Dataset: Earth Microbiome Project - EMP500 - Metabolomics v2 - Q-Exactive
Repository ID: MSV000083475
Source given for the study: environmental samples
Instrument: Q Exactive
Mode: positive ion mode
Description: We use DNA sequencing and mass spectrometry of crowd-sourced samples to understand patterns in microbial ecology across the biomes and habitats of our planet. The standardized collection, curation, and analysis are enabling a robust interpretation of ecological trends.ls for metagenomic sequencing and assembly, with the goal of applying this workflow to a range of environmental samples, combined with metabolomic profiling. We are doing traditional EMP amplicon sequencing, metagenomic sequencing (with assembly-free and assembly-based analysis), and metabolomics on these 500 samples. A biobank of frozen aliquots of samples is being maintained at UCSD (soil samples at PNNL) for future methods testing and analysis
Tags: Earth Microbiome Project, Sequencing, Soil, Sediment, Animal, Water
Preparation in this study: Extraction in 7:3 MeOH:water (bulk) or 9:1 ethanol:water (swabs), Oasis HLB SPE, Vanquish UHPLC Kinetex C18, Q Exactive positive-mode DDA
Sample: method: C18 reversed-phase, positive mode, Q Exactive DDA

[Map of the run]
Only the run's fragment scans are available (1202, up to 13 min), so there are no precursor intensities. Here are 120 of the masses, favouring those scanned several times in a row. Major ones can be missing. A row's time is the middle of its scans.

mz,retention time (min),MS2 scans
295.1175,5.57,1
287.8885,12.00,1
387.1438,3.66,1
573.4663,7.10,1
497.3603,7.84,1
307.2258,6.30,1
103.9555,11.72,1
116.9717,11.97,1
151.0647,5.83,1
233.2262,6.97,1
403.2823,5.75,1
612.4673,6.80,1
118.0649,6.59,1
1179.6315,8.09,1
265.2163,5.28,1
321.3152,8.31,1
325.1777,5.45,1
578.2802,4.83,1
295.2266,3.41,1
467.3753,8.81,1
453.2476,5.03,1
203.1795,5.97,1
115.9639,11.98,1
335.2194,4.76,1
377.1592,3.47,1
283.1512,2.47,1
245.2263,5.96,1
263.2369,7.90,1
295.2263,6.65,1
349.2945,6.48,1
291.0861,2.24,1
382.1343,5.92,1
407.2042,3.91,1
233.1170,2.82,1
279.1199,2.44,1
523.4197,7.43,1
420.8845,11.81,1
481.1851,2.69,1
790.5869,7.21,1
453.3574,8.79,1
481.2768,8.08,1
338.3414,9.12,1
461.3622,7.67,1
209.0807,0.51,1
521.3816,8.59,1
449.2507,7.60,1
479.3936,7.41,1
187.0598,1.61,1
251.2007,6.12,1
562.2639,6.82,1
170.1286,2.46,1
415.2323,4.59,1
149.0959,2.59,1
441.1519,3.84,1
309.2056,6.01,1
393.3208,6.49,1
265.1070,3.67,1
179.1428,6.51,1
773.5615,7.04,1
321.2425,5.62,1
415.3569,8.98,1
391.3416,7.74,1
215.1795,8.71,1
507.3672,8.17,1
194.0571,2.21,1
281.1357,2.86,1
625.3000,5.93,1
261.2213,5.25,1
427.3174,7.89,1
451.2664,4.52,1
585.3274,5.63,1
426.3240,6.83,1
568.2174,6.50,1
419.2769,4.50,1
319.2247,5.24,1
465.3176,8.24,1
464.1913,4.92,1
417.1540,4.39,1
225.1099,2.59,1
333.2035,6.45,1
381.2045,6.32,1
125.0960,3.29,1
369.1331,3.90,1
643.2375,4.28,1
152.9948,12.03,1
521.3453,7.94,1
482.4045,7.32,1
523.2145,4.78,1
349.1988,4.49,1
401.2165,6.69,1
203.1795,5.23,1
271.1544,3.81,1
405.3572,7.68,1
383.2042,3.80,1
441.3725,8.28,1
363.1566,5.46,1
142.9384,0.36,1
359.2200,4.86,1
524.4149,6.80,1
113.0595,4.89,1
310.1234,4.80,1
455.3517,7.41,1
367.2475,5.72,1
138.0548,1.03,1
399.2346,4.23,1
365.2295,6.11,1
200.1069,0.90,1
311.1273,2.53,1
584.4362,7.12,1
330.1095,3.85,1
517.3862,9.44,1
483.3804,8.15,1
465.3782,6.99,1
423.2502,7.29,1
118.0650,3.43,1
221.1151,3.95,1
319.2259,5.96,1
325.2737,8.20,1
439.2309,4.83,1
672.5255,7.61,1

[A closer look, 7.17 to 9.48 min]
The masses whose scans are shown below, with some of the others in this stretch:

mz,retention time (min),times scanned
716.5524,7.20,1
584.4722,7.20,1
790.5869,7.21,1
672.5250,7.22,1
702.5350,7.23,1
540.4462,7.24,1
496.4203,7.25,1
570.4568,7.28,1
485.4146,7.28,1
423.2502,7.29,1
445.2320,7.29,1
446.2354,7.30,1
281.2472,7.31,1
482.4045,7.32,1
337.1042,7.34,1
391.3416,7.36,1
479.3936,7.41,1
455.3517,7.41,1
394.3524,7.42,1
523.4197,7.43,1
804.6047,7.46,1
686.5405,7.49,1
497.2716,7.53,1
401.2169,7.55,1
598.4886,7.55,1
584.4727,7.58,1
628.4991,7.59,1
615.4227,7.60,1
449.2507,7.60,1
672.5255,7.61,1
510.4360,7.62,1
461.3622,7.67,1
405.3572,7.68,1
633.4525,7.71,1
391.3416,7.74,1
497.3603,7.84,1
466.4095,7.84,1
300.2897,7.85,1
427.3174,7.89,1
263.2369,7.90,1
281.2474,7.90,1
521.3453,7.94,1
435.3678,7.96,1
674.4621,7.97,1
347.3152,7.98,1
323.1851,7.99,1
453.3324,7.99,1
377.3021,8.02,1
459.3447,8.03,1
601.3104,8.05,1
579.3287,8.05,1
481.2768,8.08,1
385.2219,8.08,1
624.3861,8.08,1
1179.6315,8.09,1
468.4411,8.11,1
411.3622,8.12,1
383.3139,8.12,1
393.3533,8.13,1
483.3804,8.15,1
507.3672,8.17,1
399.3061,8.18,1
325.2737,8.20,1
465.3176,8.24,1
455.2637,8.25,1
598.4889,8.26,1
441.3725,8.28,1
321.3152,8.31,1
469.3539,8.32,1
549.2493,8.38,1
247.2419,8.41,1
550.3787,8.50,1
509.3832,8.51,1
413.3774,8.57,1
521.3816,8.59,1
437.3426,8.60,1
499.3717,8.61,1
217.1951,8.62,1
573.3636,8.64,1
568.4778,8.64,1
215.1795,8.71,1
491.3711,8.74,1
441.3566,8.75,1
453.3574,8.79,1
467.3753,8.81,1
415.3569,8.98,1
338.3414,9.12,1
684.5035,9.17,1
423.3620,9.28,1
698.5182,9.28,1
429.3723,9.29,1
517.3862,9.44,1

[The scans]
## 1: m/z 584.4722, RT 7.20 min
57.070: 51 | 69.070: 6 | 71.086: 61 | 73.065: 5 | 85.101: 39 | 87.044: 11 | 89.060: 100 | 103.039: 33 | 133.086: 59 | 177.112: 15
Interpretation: Tentatively CCCCCCCCCCCCCCOCCOCCOCCOCCOCCOCCOCCOCCO or a related isomer (C30H62O9, [M+NH4]+). Confidence 0.51. Likely class: Organooxygen compounds.
Peaks:
- 57.070 = C4H9+
- 69.070 = C5H9+
- 71.086 = C5H11+
- 73.065 = C4H9O+
- 85.101 = C6H13+
- 87.044 = C4H7O2+
- 89.060 = C4H9O2+
- 103.039 = C4H7O3+
- 133.086 = C6H13O3+
- 177.112 = C8H17O4+

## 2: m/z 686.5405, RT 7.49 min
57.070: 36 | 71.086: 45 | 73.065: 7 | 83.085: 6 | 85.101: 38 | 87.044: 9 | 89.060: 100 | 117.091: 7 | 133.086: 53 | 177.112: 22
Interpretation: Tentatively CCCCCCCCCCCCCCCOCCOCCOCCOCCOCCOCCOCCOCCOCCOCCO or a related isomer (C35H72O11, [M+NH4]+). Confidence 0.52. Likely class: Organooxygen compounds.
Structure candidates for C35H72O11 [M+NH4]+, most likely first:
- CCCCCCCCCCCCCCCOCCOCCOCCOCCOCCOCCOCCOCCOCCOCCO: 0.31
- not listed: 0.69
Peaks:
- 57.070 = C4H9+
- 71.086 = C5H11+
- 73.065 = C4H9O+
- 83.085 = C6H11+
- 85.101 = C6H13+
- 87.044 = C4H7O2+
- 89.060 = C4H9O2+
- 117.091 = C6H13O2+
- 133.086 = C6H13O3+
- 177.112 = C8H17O4+

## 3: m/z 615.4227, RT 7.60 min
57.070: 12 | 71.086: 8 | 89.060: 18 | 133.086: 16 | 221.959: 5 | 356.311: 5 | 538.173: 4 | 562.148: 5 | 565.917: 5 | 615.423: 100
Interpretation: Ion C35H60NaO7+, likely [M+Na]+ of C35H60O7; structure open. This scan alone may not settle the call. Confidence 0.72.
Peaks:
- 57.070 = C4H9+
- 71.086 = C5H11+
- 615.423 = precursor

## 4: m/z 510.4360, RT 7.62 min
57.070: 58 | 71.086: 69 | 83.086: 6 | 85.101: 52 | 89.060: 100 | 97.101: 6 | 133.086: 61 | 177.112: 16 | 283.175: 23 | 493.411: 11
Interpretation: Tentatively CCCCCCCCCCCCCCCOCCOCCOCCOCCOCCOCCO or a related isomer (C27H56O7, [M+NH4]+). Confidence 0.52. Likely class: Organooxygen compounds.
Structure candidates for C27H56O7 [M+NH4]+, most likely first:
- CCCCCCCCCCCCCCCOCCOCCOCCOCCOCCOCCO: 0.36
- CCCCCCCCCCCCOCCOCCOCCOCCOCCOCCOC(C)C: 0.05
- not listed: 0.59
Peaks:
- 57.070 = C4H9+
- 71.086 = C5H11+
- 83.086 = C6H11+
- 85.101 = C6H13+
- 97.101 = C7H13+
- 283.175 = C12H27O7+
- 493.411 = C27H57O7+ loss of NH3

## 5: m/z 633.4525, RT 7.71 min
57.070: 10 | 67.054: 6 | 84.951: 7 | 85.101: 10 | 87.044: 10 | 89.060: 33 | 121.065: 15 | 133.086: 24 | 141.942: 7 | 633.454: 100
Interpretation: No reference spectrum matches. No formula scored well. Low-mass fragments fit 133.086 C6H13O3+, 121.065 C8H9O+, 89.060 C4H9O2+, 87.044 C4H7O2+, 85.101 C6H13+, 67.054 C5H7+, 57.070 C4H9+. Commonly read as 133.086 (polyethylene glycol unit), 89.060 (polyethylene glycol unit), though other structures fit.

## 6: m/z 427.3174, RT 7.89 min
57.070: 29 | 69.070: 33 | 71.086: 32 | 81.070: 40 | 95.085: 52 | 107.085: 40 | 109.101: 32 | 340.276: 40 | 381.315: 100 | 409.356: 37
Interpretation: Best ion formula, uncertain: C26H44NaO3+. This ion alone may not settle the call. Confidence 0.68.
Peaks:
- 57.070 = C4H9+
- 69.070 = C5H9+
- 71.086 = C5H11+
- 81.070 = C6H9+
- 95.085 = C7H11+
- 107.085 = C8H11+
- 109.101 = C8H13+
- 340.276 = C24H36O+•

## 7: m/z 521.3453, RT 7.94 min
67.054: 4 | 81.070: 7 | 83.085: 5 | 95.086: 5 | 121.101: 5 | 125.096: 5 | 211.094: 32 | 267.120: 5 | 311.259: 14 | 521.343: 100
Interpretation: Best ion formula, uncertain: C28H50NaO7+.
Peaks:
- 67.054 = C5H7+
- 81.070 = C6H9+
- 83.085 = C6H11+
- 95.086 = C7H11+
- 121.101 = C9H13+
- 125.096 = C8H13O+
- 211.094 = C9H16NaO4+
- 267.120 = C12H20NaO5+
- 311.259 = C19H35O3+
- 521.343 = precursor

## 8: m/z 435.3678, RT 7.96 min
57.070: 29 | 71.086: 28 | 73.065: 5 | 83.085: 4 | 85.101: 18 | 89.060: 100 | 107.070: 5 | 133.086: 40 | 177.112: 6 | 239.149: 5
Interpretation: Tentatively CCCCCCCCCCCCCCOCCOCCOCCOCCOCCO or a related isomer (C24H50O6, [M+H]+). Confidence 0.54. Likely class: Organooxygen compounds.
Peaks:
- 57.070 = C4H9+
- 71.086 = C5H11+
- 73.065 = C4H9O+
- 83.085 = C6H11+
- 85.101 = C6H13+
- 107.070 = C4H11O3+
- 239.149 = C10H23O6+ loss of C14H28

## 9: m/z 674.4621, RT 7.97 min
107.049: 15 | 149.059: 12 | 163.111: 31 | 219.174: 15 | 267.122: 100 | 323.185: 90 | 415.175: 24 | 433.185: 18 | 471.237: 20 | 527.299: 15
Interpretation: [M+NH4]+ of C39H60O8, probably CC(C)(C)c1cc(CCC(=O)OCC(CO)(CO)COC(=O)CCc2cc(C(C)(C)C)c(O)c(C(C)(C)C)c2)cc(C(C)(C)C)c1O. Confidence 0.77. Likely class: Benzene and substituted derivatives.
Structure candidates for C39H60O8 [M+NH4]+, most likely first:
- CC(C)(C)c1cc(CCC(=O)OCC(CO)(CO)COC(=O)CCc2cc(C(C)(C)C)c(O)c(C(C)(C)C)c2)cc(C(C)(C)C)c1O: 0.77
- not listed: 0.23
Peaks:
- 107.049 = C7H7O+ hydroxybenzyl
- 149.059 = C9H9O2+
- 163.111 = C11H15O+
- 219.174 = C15H23O+
- 267.122 = C14H19O5+
- 323.185 = C18H27O5+
- 433.185 = C23H29O8+

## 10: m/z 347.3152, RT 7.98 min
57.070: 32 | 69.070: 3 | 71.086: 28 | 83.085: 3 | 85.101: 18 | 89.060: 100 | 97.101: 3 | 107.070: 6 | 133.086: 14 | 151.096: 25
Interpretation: [M+H]+ of C20H42O4; probably 2-[2-(2-tetradecoxyethoxy)ethoxy]ethanol, CCCCCCCCCCCCCCOCCOCCOCCO or a near isomer. Confidence 0.71. Likely class: Organooxygen compounds.
Peaks:
- 57.070 = C4H9+
- 71.086 = C5H11+
- 85.101 = C6H13+
- 107.070 = C4H11O3+
- 151.096 = C6H15O4+ loss of C14H28

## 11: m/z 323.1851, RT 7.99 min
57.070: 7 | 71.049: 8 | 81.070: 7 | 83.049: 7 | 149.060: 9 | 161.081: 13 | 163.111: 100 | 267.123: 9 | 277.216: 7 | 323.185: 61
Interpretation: Best ion formula, uncertain: C18H27O5+. Confidence 0.60.
Structure candidates for C18H26O5 [M+H]+, most likely first:
- CC(C)(C)c1cc(CCC(=O)OCC2(CO)COC2)ccc1O (in silico): 0.14
- not listed: 0.86
Peaks:
- 57.070 = C4H9+
- 71.049 = C4H7O+
- 81.070 = C6H9+
- 83.049 = C5H7O+
- 149.060 = C9H9O2+ loss of C9H18O3
- 161.081 = C7H13O4+ loss of C11H14O
- 163.111 = C11H15O+ loss of C7H12O4
- 267.123 = C14H19O5+ loss of C4H8
- 323.185 = precursor

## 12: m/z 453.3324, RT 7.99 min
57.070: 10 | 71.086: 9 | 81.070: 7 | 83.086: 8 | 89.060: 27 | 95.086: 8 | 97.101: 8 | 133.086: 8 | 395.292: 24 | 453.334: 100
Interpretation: Best ion formula, uncertain: C28H46NaO3+. Confidence 0.70.
Peaks:
- 57.070 = C4H9+
- 71.086 = C5H11+
- 81.070 = C6H9+
- 83.086 = C6H11+
- 95.086 = C7H11+
- 97.101 = C7H13+
- 395.292 = C25H40NaO2+ loss of C3H6O
- 453.334 = precursor

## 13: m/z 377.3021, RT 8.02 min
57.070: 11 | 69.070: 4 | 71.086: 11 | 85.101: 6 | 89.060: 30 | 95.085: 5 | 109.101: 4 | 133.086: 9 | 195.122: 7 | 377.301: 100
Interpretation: Best ion formula, uncertain: C22H42NaO3+. This ion alone may not settle the call. Confidence 0.79.
Peaks:
- 57.070 = C4H9+
- 69.070 = C5H9+
- 71.086 = C5H11+
- 85.101 = C6H13+
- 95.085 = C7H11+
- 109.101 = C8H13+
- 377.301 = precursor

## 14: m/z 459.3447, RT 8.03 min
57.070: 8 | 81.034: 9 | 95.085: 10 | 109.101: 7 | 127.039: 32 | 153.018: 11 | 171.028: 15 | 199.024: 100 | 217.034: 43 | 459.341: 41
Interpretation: Best ion formula, uncertain: C29H47O4+. This scan alone may not settle the call. Much of the strong signal is not assigned to this ion.

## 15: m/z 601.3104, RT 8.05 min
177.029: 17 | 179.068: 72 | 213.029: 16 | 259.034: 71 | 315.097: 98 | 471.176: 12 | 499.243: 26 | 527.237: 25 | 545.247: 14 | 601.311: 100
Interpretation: Ion C28H51NaO10P+, likely [M+Na]+ of C28H51O10P; structure open. Confidence 0.82.
Peaks:
- 177.029 = C4H11NaO4P+
- 179.068 = C8H12NaO3+
- 213.029 = C7H11NaO4P+
- 259.034 = C8H13NaO6P+
- 315.097 = C12H21NaO6P+
- 471.176 = C20H33NaO9P+ loss of C8H18O
- 499.243 = C23H41NaO8P+ loss of C5H10O2
- 527.237 = C24H41NaO9P+ loss of C4H10O
- 545.247 = C24H43NaO10P+ loss of C4H8
- 601.311 = precursor

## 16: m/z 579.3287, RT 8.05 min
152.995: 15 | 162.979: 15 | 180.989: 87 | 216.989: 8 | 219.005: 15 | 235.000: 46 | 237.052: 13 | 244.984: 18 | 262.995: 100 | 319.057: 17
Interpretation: Comes out with scan 15, and the two masses fit one molecule, C28H51O10P, as [M+Na]+ there and [M+H]+ here. That would make the ion C28H52O10P+.
Peaks:
- 152.995 = C3H6O5P+
- 162.979 = C4H4O5P+
- 180.989 = C4H6O6P+
- 216.989 = C7H6O6P+
- 219.005 = C7H8O6P+
- 235.000 = C7H8O7P+
- 237.052 = C8H14O6P+
- 244.984 = C8H6O7P+
- 262.995 = C8H8O8P+

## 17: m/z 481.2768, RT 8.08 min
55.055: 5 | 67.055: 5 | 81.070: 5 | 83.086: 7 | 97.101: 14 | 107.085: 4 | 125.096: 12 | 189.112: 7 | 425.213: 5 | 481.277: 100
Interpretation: Ion C24H42NaO8+, likely [M+Na]+ of C24H42O8; structure open. Confidence 0.87. Likely class: Carboxylic acids and derivatives. This ion alone may not settle the call.
Peaks:
- 55.055 = C4H7+
- 67.055 = C5H7+
- 81.070 = C6H9+
- 83.086 = C6H11+
- 97.101 = C7H13+
- 107.085 = C8H11+
- 125.096 = C8H13O+
- 189.112 = C9H17O4+
- 425.213 = C20H34NaO8+ loss of C4H8
- 481.277 = precursor

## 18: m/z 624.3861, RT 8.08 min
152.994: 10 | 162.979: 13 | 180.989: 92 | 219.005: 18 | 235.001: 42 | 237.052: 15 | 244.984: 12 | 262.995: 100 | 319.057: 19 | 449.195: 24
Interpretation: Best ion formula, uncertain: C30H59NO10P+. Confidence 0.67.
Peaks:
- 152.994 = C3H6O5P+
- 162.979 = C4H4O5P+
- 180.989 = C4H6O6P+
- 219.005 = C7H8O6P+
- 235.001 = C7H8O7P+
- 237.052 = C8H14O6P+
- 244.984 = C8H6O7P+
- 262.995 = C8H8O8P+
- 319.057 = C12H16O8P+

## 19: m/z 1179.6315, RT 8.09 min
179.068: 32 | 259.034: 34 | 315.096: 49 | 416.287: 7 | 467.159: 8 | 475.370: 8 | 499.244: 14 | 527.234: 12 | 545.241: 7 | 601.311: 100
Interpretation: Elutes with scan 15, and together they fit one molecule, C28H51O10P, as [M+Na]+ there and [2M+Na]+ here. That would make the ion C56H102NaO20P2+.
Peaks:
- 179.068 = C8H12NaO3+
- 259.034 = C8H13NaO6P+
- 315.096 = C12H21NaO6P+

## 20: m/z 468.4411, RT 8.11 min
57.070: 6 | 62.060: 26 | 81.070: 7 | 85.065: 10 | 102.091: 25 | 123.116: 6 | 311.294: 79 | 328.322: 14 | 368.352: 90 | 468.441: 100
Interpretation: [M+H]+ of C29H57NO3; probably CCCCCCCCCCCCCCCCCC(=O)OCCN1C(C)(C)CC(O)CC1(C)C or a near isomer. Confidence 0.71. Likely class: Fatty Acyls.
Peaks:
- 57.070 = C4H9+
- 62.060 = C2H8NO+
- 81.070 = C6H9+
- 85.065 = C5H9O+
- 102.091 = C5H12NO+
- 123.116 = C9H15+
- 311.294 = C20H39O2+ loss of C9H19NO
- 328.322 = C20H42NO2+ loss of C9H16O
- 368.352 = C23H46NO2+ loss of C6H12O
- 468.441 = precursor

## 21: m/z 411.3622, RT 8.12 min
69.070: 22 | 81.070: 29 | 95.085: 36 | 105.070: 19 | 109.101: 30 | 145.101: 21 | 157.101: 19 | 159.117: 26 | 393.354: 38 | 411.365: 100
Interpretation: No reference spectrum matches. No formula scored well. Low-mass fragments fit 159.117 C12H15+, 157.101 C12H13+, 145.101 C11H13+, 109.101 C8H13+, 105.070 C8H9+, 95.085 C7H11+, 81.070 C6H9+, 69.070 C5H9+.

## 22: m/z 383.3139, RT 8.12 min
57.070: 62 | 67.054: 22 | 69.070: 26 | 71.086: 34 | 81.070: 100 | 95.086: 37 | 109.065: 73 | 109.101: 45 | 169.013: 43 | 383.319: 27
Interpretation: Best ion formula, uncertain: C23H43O4+. Confidence 0.72.
Peaks:
- 57.070 = C4H9+
- 67.054 = C5H7+
- 69.070 = C5H9+
- 71.086 = C5H11+
- 81.070 = C6H9+
- 95.086 = C7H11+
- 109.065 = C7H9O+
- 109.101 = C8H13+
- 383.319 = precursor

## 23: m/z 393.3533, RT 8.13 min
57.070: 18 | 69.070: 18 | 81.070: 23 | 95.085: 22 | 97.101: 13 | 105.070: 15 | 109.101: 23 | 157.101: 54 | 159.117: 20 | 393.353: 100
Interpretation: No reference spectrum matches. No formula scored well. Low-mass fragments fit 159.117 C12H15+, 157.101 C12H13+, 109.101 C8H13+, 105.070 C8H9+, 97.101 C7H13+, 95.085 C7H11+, 81.070 C6H9+, 69.070 C5H9+, 57.070 C4H9+.

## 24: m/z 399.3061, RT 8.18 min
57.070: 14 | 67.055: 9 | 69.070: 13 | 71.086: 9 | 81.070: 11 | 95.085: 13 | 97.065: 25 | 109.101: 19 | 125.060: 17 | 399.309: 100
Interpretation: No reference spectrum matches. No formula scored well. Low-mass fragments fit 125.060 C7H9O2+, 109.101 C8H13+, 97.065 C6H9O+, 95.085 C7H11+, 81.070 C6H9+, 71.086 C5H11+, 69.070 C5H9+, 67.055 C5H7+, 57.070 C4H9+.

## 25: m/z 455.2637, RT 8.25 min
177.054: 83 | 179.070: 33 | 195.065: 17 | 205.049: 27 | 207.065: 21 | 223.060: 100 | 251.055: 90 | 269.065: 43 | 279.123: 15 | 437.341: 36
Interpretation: Best ion formula, uncertain: C24H39O8+. Confidence 0.50.
Peaks:
- 177.054 = C10H9O3+
- 179.070 = C10H11O3+
- 195.065 = C10H11O4+
- 205.049 = C11H9O4+
- 207.065 = C11H11O4+
- 223.060 = C11H11O5+
- 269.065 = C12H13O7+ loss of C12H26O
- 279.123 = C15H19O5+ loss of C9H20O3

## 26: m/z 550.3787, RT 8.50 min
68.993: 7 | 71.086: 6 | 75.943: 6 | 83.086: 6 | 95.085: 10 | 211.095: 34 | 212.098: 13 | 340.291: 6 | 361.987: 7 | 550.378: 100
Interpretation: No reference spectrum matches. No formula scored well. Low-mass fragments fit 95.085 C7H11+, 83.086 C6H11+, 71.086 C5H11+.

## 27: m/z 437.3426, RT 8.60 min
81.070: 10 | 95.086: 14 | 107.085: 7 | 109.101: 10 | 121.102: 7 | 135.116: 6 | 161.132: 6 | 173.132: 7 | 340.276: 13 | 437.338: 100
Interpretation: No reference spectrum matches. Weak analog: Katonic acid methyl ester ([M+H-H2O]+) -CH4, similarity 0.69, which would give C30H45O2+. Formula candidates: C30H45O2+ 0.32. Low-mass fragments fit 173.132 C13H17+, 161.132 C12H17+, 135.116 C10H15+, 121.102 C9H13+, 109.101 C8H13+, 107.085 C8H11+, 95.086 C7H11+, 81.070 C6H9+.

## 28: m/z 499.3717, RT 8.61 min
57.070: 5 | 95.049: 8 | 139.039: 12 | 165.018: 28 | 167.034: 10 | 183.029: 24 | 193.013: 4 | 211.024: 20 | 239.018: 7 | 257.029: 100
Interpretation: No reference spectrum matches. No formula scored well. Low-mass fragments fit 139.039 C7H7O3+, 95.049 C6H7O+, 57.070 C4H9+.

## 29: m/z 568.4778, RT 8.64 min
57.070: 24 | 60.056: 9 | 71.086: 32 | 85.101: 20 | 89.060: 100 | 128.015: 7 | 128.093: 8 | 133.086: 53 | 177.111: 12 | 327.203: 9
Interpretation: Tentatively CCCCCCCCCCCCCCCCOCCOCCOCCOCCOCCOCCOCCO or a related isomer (C30H62O8, [M+NH4]+). Confidence 0.64. Likely class: Organooxygen compounds.
Peaks:
- 57.070 = C4H9+
- 71.086 = C5H11+
- 85.101 = C6H13+

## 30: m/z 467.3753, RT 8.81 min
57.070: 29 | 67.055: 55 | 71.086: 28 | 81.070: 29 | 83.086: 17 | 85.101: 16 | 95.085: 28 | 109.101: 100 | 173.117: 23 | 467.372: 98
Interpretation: Best ion formula, uncertain: C28H51O5+. Confidence 0.81.
Peaks:
- 57.070 = C4H9+
- 67.055 = C5H7+
- 71.086 = C5H11+
- 81.070 = C6H9+
- 83.086 = C6H11+
- 85.101 = C6H13+
- 95.085 = C7H11+
- 109.101 = C8H13+
- 173.117 = C9H17O3+
- 467.372 = precursor

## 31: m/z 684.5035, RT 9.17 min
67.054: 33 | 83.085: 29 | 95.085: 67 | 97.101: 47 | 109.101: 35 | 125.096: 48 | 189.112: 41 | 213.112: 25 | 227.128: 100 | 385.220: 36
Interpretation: Best ion formula, uncertain: C38H70NO9+. Confidence 0.59.
Peaks:
- 67.054 = C5H7+
- 83.085 = C6H11+
- 95.085 = C7H11+
- 97.101 = C7H13+
- 109.101 = C8H13+
- 125.096 = C8H13O+
- 189.112 = C9H17O4+
- 213.112 = C11H17O4+
- 227.128 = C12H19O4+

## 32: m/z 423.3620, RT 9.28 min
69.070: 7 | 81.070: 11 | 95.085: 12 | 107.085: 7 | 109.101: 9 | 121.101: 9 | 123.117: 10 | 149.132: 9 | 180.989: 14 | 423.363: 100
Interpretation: Best ion formula, uncertain: C30H47O+. Confidence 0.81.
Peaks:
- 69.070 = C5H9+
- 81.070 = C6H9+
- 95.085 = C7H11+
- 107.085 = C8H11+
- 109.101 = C8H13+
- 121.101 = C9H13+
- 123.117 = C9H15+
- 149.132 = C11H17+
- 423.363 = precursor

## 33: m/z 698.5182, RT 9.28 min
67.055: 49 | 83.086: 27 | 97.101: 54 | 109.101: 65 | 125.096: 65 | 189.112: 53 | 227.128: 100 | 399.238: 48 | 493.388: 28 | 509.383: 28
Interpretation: Best ion formula, uncertain: C39H72NO9+.
Peaks:
- 67.055 = C5H7+
- 83.086 = C6H11+
- 97.101 = C7H13+
- 109.101 = C8H13+
- 125.096 = C8H13O+
- 189.112 = C9H17O4+
- 227.128 = C12H19O4+
- 399.238 = C21H35O7+
- 493.388 = C30H53O5+
- 509.383 = C30H53O6+ loss of C9H19NO3

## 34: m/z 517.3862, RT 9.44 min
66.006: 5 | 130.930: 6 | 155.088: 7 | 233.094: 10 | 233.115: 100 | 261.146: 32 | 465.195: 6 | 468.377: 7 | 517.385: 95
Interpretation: Ion C30H54NaO5+, likely [M+Na]+ of C30H54O5; structure open. This ion alone may not settle the call. Confidence 0.70.
Peaks:
- 233.115 = C12H18NaO3+
- 261.146 = C14H22NaO3+
- 517.385 = precursor

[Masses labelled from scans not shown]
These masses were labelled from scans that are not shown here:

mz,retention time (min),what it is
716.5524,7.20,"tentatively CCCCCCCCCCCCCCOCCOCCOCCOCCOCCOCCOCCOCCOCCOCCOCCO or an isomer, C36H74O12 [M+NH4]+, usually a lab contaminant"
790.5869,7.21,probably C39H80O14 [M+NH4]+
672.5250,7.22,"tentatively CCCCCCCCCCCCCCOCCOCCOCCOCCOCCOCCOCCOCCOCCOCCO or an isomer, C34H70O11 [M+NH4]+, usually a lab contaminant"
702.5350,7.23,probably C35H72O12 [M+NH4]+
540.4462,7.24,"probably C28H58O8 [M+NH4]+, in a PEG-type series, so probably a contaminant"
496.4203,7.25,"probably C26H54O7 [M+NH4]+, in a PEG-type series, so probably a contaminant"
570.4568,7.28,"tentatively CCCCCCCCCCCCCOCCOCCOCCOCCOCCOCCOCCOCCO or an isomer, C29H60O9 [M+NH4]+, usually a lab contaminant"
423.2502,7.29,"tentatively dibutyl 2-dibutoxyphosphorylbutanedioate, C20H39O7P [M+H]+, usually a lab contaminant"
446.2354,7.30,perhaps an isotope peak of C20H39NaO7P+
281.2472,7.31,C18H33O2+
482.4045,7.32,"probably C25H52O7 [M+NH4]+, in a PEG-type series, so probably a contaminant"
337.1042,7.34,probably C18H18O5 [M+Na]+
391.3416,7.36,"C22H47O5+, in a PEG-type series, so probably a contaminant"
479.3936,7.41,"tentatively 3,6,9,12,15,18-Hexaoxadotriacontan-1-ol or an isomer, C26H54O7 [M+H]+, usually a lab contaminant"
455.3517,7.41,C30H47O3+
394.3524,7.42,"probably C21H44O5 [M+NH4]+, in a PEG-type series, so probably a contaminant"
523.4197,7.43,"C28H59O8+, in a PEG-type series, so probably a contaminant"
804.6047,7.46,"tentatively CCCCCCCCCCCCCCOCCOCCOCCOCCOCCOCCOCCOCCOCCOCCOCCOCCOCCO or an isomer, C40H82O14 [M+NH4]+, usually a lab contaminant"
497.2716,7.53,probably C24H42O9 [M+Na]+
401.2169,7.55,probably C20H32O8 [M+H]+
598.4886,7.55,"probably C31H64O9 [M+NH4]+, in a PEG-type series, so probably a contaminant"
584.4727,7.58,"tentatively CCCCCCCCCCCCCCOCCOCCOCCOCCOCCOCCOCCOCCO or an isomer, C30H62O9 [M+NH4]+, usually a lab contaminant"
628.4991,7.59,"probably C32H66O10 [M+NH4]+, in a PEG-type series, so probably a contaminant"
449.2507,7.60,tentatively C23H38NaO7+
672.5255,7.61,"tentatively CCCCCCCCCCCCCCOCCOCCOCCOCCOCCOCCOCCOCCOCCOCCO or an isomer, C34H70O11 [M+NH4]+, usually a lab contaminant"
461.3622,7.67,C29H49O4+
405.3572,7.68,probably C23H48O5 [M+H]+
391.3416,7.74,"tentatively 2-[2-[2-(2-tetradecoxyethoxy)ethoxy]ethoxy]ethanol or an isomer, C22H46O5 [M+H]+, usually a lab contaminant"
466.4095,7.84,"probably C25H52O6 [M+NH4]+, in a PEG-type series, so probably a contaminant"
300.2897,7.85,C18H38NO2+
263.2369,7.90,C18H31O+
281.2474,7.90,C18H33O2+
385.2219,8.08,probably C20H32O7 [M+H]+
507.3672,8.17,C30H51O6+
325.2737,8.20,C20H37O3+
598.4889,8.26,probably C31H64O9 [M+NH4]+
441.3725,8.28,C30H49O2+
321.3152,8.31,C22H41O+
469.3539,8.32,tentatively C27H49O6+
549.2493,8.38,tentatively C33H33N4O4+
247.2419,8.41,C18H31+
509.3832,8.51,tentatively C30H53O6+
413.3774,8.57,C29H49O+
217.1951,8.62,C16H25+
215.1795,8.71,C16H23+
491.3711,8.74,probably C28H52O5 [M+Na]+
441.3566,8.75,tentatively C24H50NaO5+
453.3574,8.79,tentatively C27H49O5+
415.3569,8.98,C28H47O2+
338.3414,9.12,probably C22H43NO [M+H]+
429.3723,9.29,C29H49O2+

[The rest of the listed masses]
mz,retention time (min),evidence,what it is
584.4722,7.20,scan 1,"tentatively CCCCCCCCCCCCCCOCCOCCOCCOCCOCCOCCOCCOCCO or an isomer, C30H62O9 [M+NH4]+, usually a lab contaminant"
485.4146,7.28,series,"probably an ethoxylated polymer, in a series 44.026 Da apart in neutral mass"
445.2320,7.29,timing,"probably [M+Na]+ of the molecule that gives 423.2502 (tentatively dibutyl 2-dibutoxyphosphorylbutanedioate), usually a lab contaminant"
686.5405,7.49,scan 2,"tentatively CCCCCCCCCCCCCCCOCCOCCOCCOCCOCCOCCOCCOCCOCCOCCO or an isomer, C35H72O11 [M+NH4]+, usually a lab contaminant"
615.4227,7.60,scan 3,probably C35H60O7 [M+Na]+
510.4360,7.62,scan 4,"tentatively CCCCCCCCCCCCCCCOCCOCCOCCOCCOCCOCCO or an isomer, C27H56O7 [M+NH4]+, usually a lab contaminant"
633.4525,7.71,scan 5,unknown
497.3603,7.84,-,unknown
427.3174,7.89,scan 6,tentatively C26H44NaO3+
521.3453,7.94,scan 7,tentatively C28H50NaO7+
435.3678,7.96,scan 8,"tentatively CCCCCCCCCCCCCCOCCOCCOCCOCCOCCO or an isomer, C24H50O6 [M+H]+, usually a lab contaminant"
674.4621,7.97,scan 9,"likely CC(C)(C)c1cc(CCC(=O)OCC(CO)(CO)COC(=O)CCc2cc(C(C)(C)C)c(O)c(C(C)(C)C)c2)cc(C(C)(C)C)c1O, C39H60O8 [M+NH4]+, usually a lab contaminant"
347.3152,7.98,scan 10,"likely 2-[2-(2-tetradecoxyethoxy)ethoxy]ethanol or an isomer, C20H42O4 [M+H]+, usually a lab contaminant"
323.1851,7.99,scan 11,tentatively C18H27O5+
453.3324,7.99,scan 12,tentatively C28H46NaO3+
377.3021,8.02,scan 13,tentatively C22H42NaO3+
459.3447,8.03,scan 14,tentatively C29H47O4+ (the spectrum may be mixed)
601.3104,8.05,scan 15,probably C28H51O10P [M+Na]+
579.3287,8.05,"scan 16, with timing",probably [M+H]+ of the molecule that gives 601.3104 (C28H51O10P)
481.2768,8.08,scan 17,probably C24H42O8 [M+Na]+
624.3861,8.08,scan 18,tentatively C30H59NO10P+
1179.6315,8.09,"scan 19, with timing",probably [2M+Na]+ of the molecule that gives 601.3104 (C28H51O10P)
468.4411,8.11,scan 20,"likely CCCCCCCCCCCCCCCCCC(=O)OCCN1C(C)(C)CC(O)CC1(C)C or an isomer, C29H57NO3 [M+H]+, usually a lab contaminant"
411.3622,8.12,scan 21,unknown
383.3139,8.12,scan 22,tentatively C23H43O4+
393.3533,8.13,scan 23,unknown
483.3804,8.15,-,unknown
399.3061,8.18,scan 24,unknown
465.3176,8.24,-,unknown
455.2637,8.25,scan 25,tentatively C24H39O8+
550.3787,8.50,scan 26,unknown
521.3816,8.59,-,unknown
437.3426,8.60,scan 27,unknown
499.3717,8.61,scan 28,unknown
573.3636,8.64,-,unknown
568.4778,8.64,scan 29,"tentatively CCCCCCCCCCCCCCCCOCCOCCOCCOCCOCCOCCOCCO or an isomer, C30H62O8 [M+NH4]+, usually a lab contaminant"
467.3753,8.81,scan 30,tentatively C28H51O5+
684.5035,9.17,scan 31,tentatively C38H70NO9+
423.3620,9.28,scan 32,tentatively C30H47O+
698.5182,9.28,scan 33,tentatively C39H72NO9+
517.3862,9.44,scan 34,probably C30H54O5 [M+Na]+

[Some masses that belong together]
- At 7.29 min, 2 masses probably come from one molecule, tentatively dibutyl 2-dibutoxyphosphorylbutanedioate (C20H39O7P), usually a lab contaminant: 423.2502 [M+H]+ and 445.2320 [M+Na]+.
- At 8.05 min, 3 masses probably come from one molecule, C28H51O10P: 601.3104 [M+Na]+, 579.3287 [M+H]+ and 1179.6315 [2M+Na]+.